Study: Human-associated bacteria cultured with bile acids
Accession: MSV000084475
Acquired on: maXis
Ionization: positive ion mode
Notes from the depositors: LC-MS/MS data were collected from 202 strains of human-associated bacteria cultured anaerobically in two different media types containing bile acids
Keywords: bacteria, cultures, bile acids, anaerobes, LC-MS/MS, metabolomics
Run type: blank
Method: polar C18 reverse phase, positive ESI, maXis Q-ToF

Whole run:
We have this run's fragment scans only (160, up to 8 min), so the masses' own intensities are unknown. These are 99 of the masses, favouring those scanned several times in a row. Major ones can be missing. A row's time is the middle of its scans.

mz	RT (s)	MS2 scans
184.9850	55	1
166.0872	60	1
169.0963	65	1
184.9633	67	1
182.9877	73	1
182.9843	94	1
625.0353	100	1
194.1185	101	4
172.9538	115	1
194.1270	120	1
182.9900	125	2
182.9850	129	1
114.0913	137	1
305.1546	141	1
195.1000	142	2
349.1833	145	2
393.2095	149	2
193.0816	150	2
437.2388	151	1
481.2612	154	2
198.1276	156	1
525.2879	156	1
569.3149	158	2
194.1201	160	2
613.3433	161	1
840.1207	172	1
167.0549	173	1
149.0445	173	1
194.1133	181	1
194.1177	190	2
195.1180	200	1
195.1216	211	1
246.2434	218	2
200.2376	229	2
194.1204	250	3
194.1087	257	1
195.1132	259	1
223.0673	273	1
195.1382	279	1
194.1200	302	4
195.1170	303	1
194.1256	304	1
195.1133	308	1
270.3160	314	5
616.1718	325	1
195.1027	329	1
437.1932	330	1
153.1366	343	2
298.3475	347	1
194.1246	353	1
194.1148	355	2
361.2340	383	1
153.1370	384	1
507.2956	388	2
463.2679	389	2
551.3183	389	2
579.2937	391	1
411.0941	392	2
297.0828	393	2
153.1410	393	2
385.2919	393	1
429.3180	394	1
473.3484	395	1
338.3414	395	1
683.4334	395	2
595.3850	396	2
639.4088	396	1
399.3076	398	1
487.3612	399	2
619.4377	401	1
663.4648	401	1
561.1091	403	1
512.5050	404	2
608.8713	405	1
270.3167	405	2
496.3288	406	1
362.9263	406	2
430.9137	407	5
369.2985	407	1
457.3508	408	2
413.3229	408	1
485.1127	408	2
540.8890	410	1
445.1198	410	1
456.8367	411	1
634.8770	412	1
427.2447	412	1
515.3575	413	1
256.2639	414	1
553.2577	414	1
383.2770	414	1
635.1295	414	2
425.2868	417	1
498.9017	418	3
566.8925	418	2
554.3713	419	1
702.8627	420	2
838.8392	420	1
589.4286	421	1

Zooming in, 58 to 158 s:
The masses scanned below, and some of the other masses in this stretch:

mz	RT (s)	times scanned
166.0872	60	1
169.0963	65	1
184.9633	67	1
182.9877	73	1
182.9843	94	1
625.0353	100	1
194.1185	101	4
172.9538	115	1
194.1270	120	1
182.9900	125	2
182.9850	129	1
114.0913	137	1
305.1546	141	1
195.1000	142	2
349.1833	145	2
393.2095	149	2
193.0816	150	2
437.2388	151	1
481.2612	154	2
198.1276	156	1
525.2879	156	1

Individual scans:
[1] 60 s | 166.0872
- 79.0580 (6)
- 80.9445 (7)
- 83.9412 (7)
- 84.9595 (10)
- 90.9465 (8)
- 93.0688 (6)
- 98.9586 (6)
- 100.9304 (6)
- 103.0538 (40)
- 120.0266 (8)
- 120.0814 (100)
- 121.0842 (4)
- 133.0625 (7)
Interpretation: Tentatively Phenylalanine, NC(Cc1ccccc1)C(=O)O (C9H11NO2, [M+H]+). A better scan would help confirm this.
Candidates for C9H11NO2 [M+H]+, with the chance of each:
- 0.61 Phenylalanine, NC(Cc1ccccc1)C(=O)O
- 0.39 something else
Fragment ions:
- 120.0814 C8H10N+ (CH2O2 lost)
- 103.0538 C8H7+ (CH5NO2 lost)

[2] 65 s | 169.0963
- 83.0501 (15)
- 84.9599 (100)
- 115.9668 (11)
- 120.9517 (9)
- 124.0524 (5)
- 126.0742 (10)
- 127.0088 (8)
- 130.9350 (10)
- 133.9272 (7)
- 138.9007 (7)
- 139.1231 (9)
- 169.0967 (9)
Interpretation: Tentative composition C8H13N2O2+. A better scan would help confirm this. Much of the strong signal is not assigned to this ion.

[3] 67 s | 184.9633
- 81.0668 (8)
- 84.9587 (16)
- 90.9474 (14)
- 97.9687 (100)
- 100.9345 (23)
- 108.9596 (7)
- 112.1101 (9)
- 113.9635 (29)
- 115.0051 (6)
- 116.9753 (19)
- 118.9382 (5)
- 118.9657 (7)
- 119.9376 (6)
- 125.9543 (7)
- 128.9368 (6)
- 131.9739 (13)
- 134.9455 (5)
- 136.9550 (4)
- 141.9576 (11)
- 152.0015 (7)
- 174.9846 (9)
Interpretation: Likely inorganic or metal-containing ion.

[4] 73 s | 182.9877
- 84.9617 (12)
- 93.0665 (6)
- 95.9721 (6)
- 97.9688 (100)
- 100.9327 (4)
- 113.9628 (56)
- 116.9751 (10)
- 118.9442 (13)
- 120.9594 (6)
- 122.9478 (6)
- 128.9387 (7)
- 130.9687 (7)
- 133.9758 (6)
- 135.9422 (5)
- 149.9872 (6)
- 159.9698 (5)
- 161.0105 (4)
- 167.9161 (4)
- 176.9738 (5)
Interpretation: Likely inorganic or metal-containing ion.

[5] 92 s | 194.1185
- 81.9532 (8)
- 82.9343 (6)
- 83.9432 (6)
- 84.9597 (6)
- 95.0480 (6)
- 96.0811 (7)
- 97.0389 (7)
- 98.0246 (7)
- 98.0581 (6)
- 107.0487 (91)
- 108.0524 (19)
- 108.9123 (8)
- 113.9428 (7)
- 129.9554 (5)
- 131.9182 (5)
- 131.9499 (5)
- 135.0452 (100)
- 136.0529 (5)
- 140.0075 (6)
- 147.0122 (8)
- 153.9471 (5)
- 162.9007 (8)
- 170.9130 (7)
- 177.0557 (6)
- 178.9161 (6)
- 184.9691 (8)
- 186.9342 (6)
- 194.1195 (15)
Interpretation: Composition C11H16NO2+; not identified further. A better scan would help confirm this.

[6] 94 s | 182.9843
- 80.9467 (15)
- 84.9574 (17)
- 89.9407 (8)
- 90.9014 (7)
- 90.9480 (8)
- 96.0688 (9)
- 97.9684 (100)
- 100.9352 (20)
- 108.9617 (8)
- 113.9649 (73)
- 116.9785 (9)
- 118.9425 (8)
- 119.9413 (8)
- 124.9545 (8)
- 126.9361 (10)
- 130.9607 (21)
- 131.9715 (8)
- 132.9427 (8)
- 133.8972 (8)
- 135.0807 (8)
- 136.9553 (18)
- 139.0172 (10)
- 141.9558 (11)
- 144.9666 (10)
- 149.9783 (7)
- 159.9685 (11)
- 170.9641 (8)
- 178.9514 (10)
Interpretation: Likely inorganic or metal-containing ion.

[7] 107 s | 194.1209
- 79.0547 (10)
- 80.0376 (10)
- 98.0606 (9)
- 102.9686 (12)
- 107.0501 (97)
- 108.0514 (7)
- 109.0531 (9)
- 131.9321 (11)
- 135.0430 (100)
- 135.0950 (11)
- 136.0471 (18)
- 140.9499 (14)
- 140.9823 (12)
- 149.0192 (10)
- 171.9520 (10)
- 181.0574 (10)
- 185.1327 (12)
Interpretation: Unassigned.

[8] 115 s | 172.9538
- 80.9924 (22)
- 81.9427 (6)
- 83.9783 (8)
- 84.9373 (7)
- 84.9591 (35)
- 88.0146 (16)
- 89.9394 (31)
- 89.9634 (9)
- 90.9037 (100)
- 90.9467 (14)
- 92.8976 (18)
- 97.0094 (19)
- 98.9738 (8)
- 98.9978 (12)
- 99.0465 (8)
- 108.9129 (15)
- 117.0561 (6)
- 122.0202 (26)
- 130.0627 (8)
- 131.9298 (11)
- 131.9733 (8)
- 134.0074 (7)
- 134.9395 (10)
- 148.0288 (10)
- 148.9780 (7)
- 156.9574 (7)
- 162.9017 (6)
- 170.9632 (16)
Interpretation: Likely inorganic or metal-containing ion.

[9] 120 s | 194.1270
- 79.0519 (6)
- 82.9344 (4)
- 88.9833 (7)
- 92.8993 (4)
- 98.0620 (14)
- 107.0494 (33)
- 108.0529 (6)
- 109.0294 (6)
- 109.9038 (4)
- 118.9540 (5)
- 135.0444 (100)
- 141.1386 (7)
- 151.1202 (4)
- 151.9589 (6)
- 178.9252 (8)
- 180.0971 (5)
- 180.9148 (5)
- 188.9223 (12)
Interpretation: Low-mass fragments fit 141.1386 C8H17N2+.

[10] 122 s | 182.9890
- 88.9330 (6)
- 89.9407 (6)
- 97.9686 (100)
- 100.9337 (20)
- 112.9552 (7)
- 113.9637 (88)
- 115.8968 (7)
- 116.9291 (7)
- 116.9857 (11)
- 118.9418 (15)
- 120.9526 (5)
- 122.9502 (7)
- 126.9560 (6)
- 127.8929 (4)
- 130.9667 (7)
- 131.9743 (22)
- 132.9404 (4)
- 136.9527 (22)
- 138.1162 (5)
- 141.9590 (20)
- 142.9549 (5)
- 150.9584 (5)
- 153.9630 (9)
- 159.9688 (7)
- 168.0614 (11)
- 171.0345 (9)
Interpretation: Likely inorganic or metal-containing ion.

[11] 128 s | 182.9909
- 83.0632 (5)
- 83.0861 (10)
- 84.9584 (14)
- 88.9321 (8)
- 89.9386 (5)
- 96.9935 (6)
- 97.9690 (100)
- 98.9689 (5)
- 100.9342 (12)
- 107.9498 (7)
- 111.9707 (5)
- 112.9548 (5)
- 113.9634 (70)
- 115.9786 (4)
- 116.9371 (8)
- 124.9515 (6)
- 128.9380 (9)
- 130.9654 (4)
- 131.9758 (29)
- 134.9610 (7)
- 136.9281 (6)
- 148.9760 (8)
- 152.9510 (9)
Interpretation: Likely inorganic or metal-containing ion.

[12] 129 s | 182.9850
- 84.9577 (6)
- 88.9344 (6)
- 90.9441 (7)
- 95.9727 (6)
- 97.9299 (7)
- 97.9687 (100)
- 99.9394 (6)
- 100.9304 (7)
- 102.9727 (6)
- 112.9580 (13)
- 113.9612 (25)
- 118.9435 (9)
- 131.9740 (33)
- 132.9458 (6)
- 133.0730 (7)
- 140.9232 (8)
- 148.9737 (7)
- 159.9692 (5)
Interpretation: Likely inorganic or metal-containing ion.

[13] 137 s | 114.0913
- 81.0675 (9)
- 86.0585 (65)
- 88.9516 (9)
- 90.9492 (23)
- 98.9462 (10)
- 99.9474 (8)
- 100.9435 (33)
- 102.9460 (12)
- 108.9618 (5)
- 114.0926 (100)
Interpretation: Tentative composition C6H12NO+. Much of the strong signal is not assigned to this ion.

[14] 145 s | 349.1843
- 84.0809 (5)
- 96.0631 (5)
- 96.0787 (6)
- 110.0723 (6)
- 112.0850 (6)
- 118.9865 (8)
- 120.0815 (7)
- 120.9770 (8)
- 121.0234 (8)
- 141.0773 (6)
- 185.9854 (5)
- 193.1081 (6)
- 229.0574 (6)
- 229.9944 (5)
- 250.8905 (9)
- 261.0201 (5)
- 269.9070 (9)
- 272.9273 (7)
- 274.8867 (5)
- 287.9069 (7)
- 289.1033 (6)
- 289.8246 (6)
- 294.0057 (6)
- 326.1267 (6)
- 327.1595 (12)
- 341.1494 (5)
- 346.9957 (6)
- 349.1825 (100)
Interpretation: Tentative composition C18H23F2N4O+. A better scan would help confirm this.

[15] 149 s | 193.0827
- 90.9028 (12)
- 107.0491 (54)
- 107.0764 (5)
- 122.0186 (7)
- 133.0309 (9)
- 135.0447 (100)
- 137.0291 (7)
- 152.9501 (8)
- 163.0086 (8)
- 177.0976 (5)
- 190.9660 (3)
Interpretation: Tentative composition C9H14NaO3+. A better scan would help confirm this.

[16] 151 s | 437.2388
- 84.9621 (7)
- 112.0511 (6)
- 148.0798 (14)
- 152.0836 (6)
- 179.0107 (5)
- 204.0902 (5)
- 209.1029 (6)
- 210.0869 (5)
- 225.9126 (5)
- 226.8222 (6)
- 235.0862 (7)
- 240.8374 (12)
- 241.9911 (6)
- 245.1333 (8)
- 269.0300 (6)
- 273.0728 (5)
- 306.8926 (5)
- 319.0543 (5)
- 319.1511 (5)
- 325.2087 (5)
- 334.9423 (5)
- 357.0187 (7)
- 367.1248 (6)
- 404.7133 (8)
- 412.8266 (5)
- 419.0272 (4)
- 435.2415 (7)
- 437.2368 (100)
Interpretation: Tentative composition C19H34N4NaO6+. This ion alone may not settle the call.

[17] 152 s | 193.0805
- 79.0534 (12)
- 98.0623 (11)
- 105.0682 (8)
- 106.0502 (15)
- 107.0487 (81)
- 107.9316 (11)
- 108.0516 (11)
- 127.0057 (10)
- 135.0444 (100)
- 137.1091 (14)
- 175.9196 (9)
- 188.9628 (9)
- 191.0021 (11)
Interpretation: Low-mass fragments fit 106.0502 C3H8NO3+, 79.0534 C6H7+.

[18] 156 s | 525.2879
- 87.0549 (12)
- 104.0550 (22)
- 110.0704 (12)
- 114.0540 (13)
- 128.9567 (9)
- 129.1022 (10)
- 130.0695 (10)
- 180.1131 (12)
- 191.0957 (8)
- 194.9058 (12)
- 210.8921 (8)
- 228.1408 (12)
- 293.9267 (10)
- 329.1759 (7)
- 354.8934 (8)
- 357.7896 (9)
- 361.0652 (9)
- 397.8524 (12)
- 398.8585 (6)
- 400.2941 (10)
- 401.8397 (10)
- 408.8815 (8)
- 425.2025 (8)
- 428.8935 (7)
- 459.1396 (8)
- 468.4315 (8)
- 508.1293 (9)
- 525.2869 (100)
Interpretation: Low-mass fragments fit 110.0704 C5H8N3+, 87.0549 C3H7N2O+. Commonly read as 110.0704 (histidine immonium), though other structures fit.

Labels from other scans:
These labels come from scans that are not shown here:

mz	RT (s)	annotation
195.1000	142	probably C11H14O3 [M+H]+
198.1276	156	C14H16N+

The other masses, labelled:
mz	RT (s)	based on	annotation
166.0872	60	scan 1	tentatively Phenylalanine, C9H11NO2 [M+H]+
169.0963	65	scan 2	tentatively C8H13N2O2+ (the spectrum may be mixed)
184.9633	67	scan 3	probably an inorganic or metal-containing ion
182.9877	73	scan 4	probably an inorganic or metal-containing ion
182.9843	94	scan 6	probably an inorganic or metal-containing ion
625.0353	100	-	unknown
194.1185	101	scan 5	probably C11H16NO2+
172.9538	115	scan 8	probably an inorganic or metal-containing ion
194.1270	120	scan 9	unknown
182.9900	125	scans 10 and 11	probably an inorganic or metal-containing ion
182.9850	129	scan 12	probably an inorganic or metal-containing ion
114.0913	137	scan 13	tentatively C6H12NO+ (the spectrum may be mixed)
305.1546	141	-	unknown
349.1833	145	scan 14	tentatively C18H23F2N4O+
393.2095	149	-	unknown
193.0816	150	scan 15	tentatively C9H14NaO3+
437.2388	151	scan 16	tentatively C19H34N4NaO6+
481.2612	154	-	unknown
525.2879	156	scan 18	unknown